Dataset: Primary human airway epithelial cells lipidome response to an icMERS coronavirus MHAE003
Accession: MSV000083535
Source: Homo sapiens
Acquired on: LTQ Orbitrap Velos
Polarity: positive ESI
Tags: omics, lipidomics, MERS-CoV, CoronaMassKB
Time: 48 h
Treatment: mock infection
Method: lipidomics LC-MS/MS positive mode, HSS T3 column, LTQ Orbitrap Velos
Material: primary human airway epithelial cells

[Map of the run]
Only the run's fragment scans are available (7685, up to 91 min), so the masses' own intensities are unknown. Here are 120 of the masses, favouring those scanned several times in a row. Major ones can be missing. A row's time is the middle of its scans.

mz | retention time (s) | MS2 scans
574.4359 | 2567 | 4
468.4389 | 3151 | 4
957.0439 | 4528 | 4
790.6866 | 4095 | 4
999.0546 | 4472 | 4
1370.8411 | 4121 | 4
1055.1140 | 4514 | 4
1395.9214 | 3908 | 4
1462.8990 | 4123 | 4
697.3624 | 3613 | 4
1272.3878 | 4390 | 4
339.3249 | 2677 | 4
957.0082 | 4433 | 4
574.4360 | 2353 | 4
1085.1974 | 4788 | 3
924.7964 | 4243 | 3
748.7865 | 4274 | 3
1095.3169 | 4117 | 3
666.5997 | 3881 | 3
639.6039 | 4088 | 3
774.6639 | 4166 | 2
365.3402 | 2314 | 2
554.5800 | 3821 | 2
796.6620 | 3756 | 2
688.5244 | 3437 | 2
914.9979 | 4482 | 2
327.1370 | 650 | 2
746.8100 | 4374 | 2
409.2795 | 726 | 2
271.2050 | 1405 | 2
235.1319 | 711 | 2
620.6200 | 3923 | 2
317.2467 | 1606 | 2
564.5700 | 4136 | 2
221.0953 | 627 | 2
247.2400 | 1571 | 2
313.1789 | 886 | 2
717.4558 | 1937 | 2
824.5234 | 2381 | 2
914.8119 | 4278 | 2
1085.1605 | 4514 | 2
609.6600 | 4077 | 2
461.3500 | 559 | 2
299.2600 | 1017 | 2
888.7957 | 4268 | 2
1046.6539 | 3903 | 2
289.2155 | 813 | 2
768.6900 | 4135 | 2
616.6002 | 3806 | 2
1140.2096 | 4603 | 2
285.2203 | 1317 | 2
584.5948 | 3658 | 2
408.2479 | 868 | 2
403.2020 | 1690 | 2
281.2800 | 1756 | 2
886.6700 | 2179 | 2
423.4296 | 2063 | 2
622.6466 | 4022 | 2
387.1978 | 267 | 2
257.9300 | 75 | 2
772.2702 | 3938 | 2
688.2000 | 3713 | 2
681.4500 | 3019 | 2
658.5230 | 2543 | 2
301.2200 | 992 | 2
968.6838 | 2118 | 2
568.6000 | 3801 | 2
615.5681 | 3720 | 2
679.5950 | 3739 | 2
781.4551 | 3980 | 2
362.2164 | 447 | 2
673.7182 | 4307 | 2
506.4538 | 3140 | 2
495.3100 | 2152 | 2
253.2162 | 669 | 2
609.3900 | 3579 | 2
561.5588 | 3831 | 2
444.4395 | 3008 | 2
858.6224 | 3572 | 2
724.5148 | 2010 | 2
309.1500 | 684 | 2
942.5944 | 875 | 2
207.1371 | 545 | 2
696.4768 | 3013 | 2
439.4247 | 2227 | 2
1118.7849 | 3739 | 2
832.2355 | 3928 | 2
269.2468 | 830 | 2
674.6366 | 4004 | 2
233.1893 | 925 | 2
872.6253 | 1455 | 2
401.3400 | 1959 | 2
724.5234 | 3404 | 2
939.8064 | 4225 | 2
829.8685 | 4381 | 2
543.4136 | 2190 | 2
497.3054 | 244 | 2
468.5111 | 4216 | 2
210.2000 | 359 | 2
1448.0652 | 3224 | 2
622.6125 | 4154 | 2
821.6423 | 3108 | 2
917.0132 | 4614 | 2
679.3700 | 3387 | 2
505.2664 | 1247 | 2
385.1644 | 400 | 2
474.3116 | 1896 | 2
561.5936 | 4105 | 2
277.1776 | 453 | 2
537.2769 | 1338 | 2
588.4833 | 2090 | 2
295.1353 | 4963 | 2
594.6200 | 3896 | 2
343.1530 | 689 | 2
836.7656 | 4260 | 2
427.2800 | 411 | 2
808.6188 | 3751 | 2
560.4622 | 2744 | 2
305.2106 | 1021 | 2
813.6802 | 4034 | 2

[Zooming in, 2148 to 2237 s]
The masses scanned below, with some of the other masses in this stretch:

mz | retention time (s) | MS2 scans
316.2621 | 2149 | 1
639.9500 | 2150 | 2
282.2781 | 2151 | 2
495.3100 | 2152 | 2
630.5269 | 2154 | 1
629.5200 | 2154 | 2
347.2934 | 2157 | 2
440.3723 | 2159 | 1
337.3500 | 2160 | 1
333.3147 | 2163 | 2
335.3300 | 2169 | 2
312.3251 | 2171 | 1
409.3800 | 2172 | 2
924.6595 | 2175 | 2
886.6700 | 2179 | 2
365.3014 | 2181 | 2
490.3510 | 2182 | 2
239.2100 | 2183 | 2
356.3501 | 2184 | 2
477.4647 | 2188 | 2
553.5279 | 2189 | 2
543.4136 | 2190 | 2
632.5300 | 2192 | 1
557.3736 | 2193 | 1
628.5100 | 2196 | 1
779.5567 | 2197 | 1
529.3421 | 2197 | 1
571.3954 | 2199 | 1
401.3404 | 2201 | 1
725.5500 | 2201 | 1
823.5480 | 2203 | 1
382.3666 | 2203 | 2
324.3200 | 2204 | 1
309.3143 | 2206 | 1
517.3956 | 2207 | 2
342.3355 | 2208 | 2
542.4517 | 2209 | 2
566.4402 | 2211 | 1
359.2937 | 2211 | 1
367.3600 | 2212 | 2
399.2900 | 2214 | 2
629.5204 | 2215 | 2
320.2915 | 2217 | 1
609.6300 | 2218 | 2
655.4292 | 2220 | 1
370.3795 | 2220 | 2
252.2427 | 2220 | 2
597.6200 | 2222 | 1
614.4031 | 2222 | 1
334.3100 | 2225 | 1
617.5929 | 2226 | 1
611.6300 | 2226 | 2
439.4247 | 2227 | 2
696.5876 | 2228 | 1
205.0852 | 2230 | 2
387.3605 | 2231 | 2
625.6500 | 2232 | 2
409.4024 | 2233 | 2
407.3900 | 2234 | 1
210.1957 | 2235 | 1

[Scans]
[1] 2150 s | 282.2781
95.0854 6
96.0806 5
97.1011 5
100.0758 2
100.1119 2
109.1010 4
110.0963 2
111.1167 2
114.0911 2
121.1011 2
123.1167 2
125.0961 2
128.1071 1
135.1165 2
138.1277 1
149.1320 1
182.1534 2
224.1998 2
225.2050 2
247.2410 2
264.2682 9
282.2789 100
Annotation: Composition C18H36NO+; not identified further.
Peak formulas, by exact mass: m/z 282.2789 C18H36NO+ precursor; m/z 264.2682 C18H34N+; m/z 247.2410 C18H31+; m/z 224.1998 C14H26NO+; m/z 182.1534 C11H20NO+; m/z 149.1320 C11H17+; m/z 138.1277 C9H16N+; m/z 135.1165 C10H15+; m/z 128.1071 C7H14NO+; m/z 125.0961 C8H13O+; m/z 123.1167 C9H15+; m/z 121.1011 C9H13+; m/z 114.0911 C6H12NO+; m/z 111.1167 C8H15+; m/z 110.0963 C7H12N+; m/z 109.1010 C8H13+; m/z 100.1119 C6H14N+; m/z 100.0758 C5H10NO+; m/z 97.1011 C7H13+; m/z 96.0806 C6H10N+; m/z 95.0854 C7H11+

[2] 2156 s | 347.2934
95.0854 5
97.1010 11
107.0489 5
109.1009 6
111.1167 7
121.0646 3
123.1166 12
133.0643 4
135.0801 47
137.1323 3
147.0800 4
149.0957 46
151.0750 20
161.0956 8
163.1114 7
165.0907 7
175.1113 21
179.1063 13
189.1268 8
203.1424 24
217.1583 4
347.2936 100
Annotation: Composition C23H39O2+; not identified further.
Peak formulas, by exact mass: m/z 347.2936 C23H39O2+ precursor; m/z 217.1583 C15H21O+; m/z 203.1424 C14H19O+; m/z 189.1268 C13H17O+; m/z 179.1063 C11H15O2+; m/z 175.1113 C12H15O+; m/z 165.0907 C10H13O2+; m/z 163.1114 C11H15O+; m/z 161.0956 C11H13O+; m/z 151.0750 C9H11O2+; m/z 149.0957 C10H13O+; m/z 147.0800 C10H11O+; m/z 137.1323 C10H17+; m/z 135.0801 C9H11O+; m/z 133.0643 C9H9O+; m/z 123.1166 C9H15+; m/z 121.0646 C8H9O+; m/z 111.1167 C8H15+; m/z 109.1009 C8H13+; m/z 107.0489 C7H7O+; m/z 97.1010 C7H13+; m/z 95.0854 C7H11+

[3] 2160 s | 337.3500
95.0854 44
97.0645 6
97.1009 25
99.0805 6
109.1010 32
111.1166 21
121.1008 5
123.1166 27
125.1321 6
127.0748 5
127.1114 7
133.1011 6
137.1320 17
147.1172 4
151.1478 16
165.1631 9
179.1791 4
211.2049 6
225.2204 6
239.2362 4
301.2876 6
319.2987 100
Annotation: Fragments with one fitting formula: 137.1320 C10H17+, 133.1011 C10H13+, 125.1321 C9H17+, 123.1166 C9H15+, 111.1166 C8H15+, 109.1010 C8H13+, 97.1009 C7H13+, 95.0854 C7H11+. No confident formula. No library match.

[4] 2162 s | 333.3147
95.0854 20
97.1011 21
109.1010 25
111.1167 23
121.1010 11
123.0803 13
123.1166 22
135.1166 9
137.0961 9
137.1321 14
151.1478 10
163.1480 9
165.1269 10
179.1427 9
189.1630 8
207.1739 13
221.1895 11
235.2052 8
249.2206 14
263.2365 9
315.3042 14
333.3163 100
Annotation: Composition C23H41O+; not identified further.
Peak formulas, by exact mass: m/z 333.3163 C23H41O+ precursor; m/z 315.3042 C23H39+; m/z 263.2365 C18H31O+; m/z 249.2206 C17H29O+; m/z 235.2052 C16H27O+; m/z 221.1895 C15H25O+; m/z 207.1739 C14H23O+; m/z 189.1630 C14H21+; m/z 179.1427 C12H19O+; m/z 165.1269 C11H17O+; m/z 163.1480 C12H19+; m/z 151.1478 C11H19+; m/z 137.1321 C10H17+; m/z 137.0961 C9H13O+; m/z 135.1166 C10H15+; m/z 123.1166 C9H15+; m/z 123.0803 C8H11O+; m/z 121.1010 C9H13+; m/z 111.1167 C8H15+; m/z 109.1010 C8H13+; m/z 97.1011 C7H13+; m/z 95.0854 C7H11+

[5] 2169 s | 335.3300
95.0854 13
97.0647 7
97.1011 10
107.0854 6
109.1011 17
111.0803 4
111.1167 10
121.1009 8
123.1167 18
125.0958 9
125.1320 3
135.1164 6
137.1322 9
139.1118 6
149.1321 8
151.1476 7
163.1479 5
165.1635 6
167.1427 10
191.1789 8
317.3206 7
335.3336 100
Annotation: Precursor loses H2O to 317.3206. Fragments with one fitting formula: 165.1635 C12H21+, 163.1479 C12H19+, 151.1476 C11H19+, 149.1321 C11H17+, 139.1118 C9H15O+, 137.1322 C10H17+, 135.1164 C10H15+, 125.1320 C9H17+, 123.1167 C9H15+, 121.1009 C9H13+, 111.1167 C8H15+, 109.1011 C8H13+, 107.0854 C8H11+, 97.1011 C7H13+, 95.0854 C7H11+. No confident formula. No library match.

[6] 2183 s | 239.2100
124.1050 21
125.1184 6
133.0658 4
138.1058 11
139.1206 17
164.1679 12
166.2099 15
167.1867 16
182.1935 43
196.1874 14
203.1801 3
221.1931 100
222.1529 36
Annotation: Composition C14H27N2O+; not identified further. This scan alone may not settle the call. Much of the strong signal is not assigned to this ion.

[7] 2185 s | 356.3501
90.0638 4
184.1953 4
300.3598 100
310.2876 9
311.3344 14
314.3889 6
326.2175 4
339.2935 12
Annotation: Tentative composition C22H46NO2+.

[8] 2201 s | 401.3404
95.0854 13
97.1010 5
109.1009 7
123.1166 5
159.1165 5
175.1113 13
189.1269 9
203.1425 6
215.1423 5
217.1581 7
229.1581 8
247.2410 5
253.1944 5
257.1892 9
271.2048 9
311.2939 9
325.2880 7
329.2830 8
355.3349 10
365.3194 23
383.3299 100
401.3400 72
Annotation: Composition C27H45O2+; not identified further.
Peak formulas, by exact mass: m/z 401.3400 C27H45O2+ precursor; m/z 383.3299 C27H43O+; m/z 365.3194 C27H41+; m/z 355.3349 C26H43+; m/z 329.2830 C23H37O+; m/z 325.2880 C24H37+; m/z 311.2939 C20H39O2+; m/z 271.2048 C19H27O+; m/z 257.1892 C18H25O+; m/z 247.2410 C18H31+; m/z 229.1581 C16H21O+; m/z 217.1581 C15H21O+; m/z 215.1423 C15H19O+; m/z 203.1425 C14H19O+; m/z 189.1269 C13H17O+; m/z 175.1113 C12H15O+; m/z 159.1165 C12H15+; m/z 123.1166 C9H15+; m/z 109.1009 C8H13+; m/z 97.1010 C7H13+; m/z 95.0854 C7H11+

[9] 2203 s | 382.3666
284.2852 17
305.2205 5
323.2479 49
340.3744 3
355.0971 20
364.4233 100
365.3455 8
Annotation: Tentative composition C24H48NO2+. Much of the strong signal is not assigned to this ion.

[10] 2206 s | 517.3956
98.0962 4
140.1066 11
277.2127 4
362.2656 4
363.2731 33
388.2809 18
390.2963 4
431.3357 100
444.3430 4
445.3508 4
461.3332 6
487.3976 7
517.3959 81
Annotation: Formula candidates: C26H53N4O6+, score 0.12. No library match.

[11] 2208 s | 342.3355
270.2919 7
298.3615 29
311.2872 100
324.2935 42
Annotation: Tentative composition C21H44NO2+. Much of the strong signal is not assigned to this ion.

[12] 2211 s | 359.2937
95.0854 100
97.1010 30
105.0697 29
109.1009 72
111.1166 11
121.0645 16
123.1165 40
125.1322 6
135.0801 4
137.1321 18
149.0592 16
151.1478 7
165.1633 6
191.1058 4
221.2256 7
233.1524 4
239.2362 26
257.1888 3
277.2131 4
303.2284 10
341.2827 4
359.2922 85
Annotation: Composition C24H39O2+; not identified further.
Peak formulas, by exact mass: m/z 359.2922 C24H39O2+ precursor; m/z 239.2362 C16H31O+; m/z 221.2256 C16H29+; m/z 191.1058 C12H15O2+; m/z 165.1633 C12H21+; m/z 151.1478 C11H19+; m/z 149.0592 C9H9O2+; m/z 137.1321 C10H17+; m/z 125.1322 C9H17+; m/z 123.1165 C9H15+; m/z 121.0645 C8H9O+; m/z 111.1166 C8H15+; m/z 109.1009 C8H13+; m/z 105.0697 C8H9+; m/z 97.1010 C7H13+; m/z 95.0854 C7H11+

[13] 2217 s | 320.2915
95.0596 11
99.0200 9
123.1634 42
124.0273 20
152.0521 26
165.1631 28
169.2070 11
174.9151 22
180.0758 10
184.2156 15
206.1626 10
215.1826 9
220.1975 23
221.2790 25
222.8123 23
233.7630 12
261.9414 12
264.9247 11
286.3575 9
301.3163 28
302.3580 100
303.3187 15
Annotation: Fragments with one fitting formula: 95.0596 C5H7N2+. No confident formula. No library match.

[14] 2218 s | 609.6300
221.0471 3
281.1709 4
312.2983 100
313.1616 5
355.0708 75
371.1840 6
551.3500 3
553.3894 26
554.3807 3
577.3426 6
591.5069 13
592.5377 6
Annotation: Likely siloxane background ion. This scan alone may not settle the call.

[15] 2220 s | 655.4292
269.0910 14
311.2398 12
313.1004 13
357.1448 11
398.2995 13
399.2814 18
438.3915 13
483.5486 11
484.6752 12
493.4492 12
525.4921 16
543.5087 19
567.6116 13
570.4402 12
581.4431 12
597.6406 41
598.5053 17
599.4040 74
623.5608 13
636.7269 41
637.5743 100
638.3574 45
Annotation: Tentative composition C38H59N2O7+. Another ion of the same compound would help confirm this.

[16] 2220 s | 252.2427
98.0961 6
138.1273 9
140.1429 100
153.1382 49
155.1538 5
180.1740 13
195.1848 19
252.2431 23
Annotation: C15H30N3+; most likely C15H29N3 as [M+H]+. No structure assigned.
Peak formulas, by exact mass: m/z 252.2431 C15H30N3+ precursor; m/z 195.1848 C12H23N2+; m/z 180.1740 C12H22N+; m/z 155.1538 C9H19N2+; m/z 153.1382 C9H17N2+; m/z 140.1429 C9H18N+; m/z 138.1273 C9H16N+; m/z 98.0961 C6H12N+

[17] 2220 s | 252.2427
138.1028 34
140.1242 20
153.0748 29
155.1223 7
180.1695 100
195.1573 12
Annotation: Tentative composition C15H30N3+. This scan alone may not settle the call. Much of the strong signal is not assigned to this ion.

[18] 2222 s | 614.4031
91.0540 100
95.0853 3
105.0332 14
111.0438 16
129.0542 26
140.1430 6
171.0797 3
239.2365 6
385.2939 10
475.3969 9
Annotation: C36H56NO7+; most likely C36H52O7 as [M+NH4]+. No structure assigned.
Structure candidates for C36H52O7 [M+NH4]+, most likely first: CCCCCCCCCCCCCCCC(=O)OCC(O)C1OC(c2ccccc2)OC2COC(c3ccccc3)OC21 (18%); CC(C)CCCCCCCCCCCCC(=O)OCC(O)C1OC(c2ccccc2)OC2COC(c3ccccc3)OC21 (10%); not listed (72%)
Peak formulas, by exact mass: m/z 385.2939 C22H41O5+; m/z 239.2365 C16H31O+; m/z 129.0542 C6H9O3+; m/z 111.0438 C6H7O2+; m/z 105.0332 C7H5O+; m/z 91.0540 C7H7+

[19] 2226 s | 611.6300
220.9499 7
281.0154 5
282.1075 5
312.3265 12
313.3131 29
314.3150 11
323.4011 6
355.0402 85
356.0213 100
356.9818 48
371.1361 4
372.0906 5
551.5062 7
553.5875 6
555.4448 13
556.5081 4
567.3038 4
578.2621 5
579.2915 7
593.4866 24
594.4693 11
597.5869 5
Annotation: Likely siloxane background ion. This scan alone may not settle the call.

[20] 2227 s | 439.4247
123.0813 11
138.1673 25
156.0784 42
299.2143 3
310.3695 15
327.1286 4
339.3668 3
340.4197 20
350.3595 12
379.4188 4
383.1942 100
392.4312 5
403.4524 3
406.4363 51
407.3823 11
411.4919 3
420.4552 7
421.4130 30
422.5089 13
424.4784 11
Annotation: Composition C27H55N2O2+; not identified further. This scan alone may not settle the call. Much of the strong signal is not assigned to this ion.

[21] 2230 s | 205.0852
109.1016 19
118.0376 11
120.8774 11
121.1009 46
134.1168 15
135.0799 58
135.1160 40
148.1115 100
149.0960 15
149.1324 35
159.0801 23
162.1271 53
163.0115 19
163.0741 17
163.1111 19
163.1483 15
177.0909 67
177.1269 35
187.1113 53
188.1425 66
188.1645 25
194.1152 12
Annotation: Tentative composition C12H13O3+. This scan alone may not settle the call.

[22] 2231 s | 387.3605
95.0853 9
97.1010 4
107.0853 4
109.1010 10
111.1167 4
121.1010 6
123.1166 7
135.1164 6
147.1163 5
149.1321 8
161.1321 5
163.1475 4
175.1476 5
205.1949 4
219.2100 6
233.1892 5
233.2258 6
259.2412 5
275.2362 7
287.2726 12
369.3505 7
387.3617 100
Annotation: Composition C27H47O+; not identified further.
Peak formulas, by exact mass: m/z 387.3617 C27H47O+ precursor; m/z 369.3505 C27H45+; m/z 287.2726 C21H35+; m/z 275.2362 C19H31O+; m/z 259.2412 C19H31+; m/z 233.2258 C17H29+; m/z 233.1892 C16H25O+; m/z 219.2100 C16H27+; m/z 205.1949 C15H25+; m/z 175.1476 C13H19+; m/z 163.1475 C12H19+; m/z 161.1321 C12H17+; m/z 149.1321 C11H17+; m/z 147.1163 C11H15+; m/z 135.1164 C10H15+; m/z 123.1166 C9H15+; m/z 121.1010 C9H13+; m/z 111.1167 C8H15+; m/z 109.1010 C8H13+; m/z 107.0853 C8H11+; m/z 97.1010 C7H13+; m/z 95.0853 C7H11+

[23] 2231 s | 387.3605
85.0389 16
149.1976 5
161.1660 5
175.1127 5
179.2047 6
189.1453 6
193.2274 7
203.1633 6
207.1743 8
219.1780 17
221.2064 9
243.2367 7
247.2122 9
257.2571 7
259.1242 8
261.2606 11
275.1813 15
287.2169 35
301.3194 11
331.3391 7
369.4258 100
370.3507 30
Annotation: Composition C27H47O+; not identified further. This scan alone may not settle the call. Much of the strong signal is not assigned to this ion.

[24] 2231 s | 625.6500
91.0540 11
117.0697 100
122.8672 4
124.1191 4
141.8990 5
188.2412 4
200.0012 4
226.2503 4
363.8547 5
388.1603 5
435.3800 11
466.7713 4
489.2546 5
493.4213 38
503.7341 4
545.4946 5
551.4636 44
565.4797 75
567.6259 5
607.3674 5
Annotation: Fragments with one fitting formula: 117.0697 C9H9+, 91.0540 C7H7+. No confident formula. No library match.

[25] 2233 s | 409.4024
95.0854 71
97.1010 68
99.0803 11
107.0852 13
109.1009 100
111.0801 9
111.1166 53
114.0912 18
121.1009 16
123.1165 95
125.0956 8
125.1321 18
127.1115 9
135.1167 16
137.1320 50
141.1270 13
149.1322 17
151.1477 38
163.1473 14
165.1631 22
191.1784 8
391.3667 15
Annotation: C27H53O2+; most likely C27H52O2 as [M+H]+. No structure assigned.
Peak formulas, by exact mass: m/z 191.1784 C14H23+; m/z 165.1631 C12H21+; m/z 163.1473 C12H19+; m/z 151.1477 C11H19+; m/z 149.1322 C11H17+; m/z 141.1270 C9H17O+; m/z 137.1320 C10H17+; m/z 135.1167 C10H15+; m/z 127.1115 C8H15O+; m/z 125.1321 C9H17+; m/z 125.0956 C8H13O+; m/z 123.1165 C9H15+; m/z 121.1009 C9H13+; m/z 111.1166 C8H15+; m/z 111.0801 C7H11O+; m/z 109.1009 C8H13+; m/z 107.0852 C8H11+; m/z 99.0803 C6H11O+; m/z 97.1010 C7H13+; m/z 95.0854 C7H11+

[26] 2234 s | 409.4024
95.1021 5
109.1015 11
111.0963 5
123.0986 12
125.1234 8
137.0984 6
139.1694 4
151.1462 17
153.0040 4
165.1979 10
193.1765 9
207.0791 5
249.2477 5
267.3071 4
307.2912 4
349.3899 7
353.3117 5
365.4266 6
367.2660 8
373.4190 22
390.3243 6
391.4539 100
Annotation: Composition C27H53O2+; not identified further. This scan alone may not settle the call. Much of the strong signal is not assigned to this ion.

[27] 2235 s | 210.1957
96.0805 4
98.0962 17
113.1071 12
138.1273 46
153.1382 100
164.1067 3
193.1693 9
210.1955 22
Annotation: C12H24N3+; most likely C12H23N3 as [M+H]+. No structure assigned.
Peak formulas, by exact mass: m/z 210.1955 C12H24N3+ precursor; m/z 193.1693 C12H21N2+; m/z 153.1382 C9H17N2+; m/z 138.1273 C9H16N+; m/z 113.1071 C6H13N2+; m/z 98.0962 C6H12N+

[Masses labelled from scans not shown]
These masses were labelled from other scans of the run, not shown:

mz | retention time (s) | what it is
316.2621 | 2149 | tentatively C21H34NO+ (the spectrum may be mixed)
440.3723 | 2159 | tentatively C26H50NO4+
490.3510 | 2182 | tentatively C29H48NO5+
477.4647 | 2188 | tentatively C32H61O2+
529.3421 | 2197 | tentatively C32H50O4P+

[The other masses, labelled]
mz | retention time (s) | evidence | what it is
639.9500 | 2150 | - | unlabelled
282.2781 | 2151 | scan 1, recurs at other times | C18H36NO+ (perhaps background, or a peak's tail)
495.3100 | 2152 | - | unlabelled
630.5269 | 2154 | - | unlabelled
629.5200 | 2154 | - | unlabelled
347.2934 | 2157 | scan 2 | C23H39O2+
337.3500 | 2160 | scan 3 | unlabelled
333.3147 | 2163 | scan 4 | C23H41O+
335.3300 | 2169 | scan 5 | unlabelled
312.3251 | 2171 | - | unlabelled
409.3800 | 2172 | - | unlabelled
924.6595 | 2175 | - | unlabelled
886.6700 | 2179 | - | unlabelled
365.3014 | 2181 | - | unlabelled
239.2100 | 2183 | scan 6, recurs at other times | probably C14H27N2O+ (the spectrum may be mixed) (perhaps background, or a peak's tail)
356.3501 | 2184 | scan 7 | tentatively C22H46NO2+
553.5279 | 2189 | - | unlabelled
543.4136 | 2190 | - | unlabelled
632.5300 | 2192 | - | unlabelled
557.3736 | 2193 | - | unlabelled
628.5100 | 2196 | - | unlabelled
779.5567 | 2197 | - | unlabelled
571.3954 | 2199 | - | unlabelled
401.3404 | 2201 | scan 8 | C27H45O2+
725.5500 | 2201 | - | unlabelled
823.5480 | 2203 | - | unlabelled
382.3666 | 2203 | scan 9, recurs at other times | tentatively C24H48NO2+ (the spectrum may be mixed) (perhaps background, or a peak's tail)
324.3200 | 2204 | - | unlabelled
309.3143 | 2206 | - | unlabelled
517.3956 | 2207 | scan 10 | unlabelled
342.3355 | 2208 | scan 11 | tentatively C21H44NO2+ (the spectrum may be mixed)
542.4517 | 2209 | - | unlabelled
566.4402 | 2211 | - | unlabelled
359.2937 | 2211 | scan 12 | C24H39O2+
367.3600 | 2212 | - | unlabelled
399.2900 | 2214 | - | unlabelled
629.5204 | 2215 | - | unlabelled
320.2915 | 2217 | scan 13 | unlabelled
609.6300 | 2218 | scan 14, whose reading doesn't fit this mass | unlabelled
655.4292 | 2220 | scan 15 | tentatively C38H59N2O7+
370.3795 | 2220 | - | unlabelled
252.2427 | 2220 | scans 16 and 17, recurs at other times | probably C15H29N3 [M+H]+ (perhaps background, or a peak's tail)
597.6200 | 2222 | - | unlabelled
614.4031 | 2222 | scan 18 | probably C36H52O7 [M+NH4]+
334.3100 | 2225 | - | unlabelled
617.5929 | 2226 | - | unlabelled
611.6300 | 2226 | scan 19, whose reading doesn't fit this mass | unlabelled
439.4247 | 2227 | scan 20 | probably C27H55N2O2+ (the spectrum may be mixed)
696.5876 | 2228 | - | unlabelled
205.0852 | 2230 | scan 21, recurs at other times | tentatively C12H13O3+ (perhaps background, or a peak's tail)
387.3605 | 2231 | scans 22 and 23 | C27H47O+
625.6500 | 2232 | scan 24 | unlabelled
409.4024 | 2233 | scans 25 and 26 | probably C27H52O2 [M+H]+
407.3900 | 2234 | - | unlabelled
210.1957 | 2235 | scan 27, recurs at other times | probably C12H23N3 [M+H]+ (perhaps background, or a peak's tail)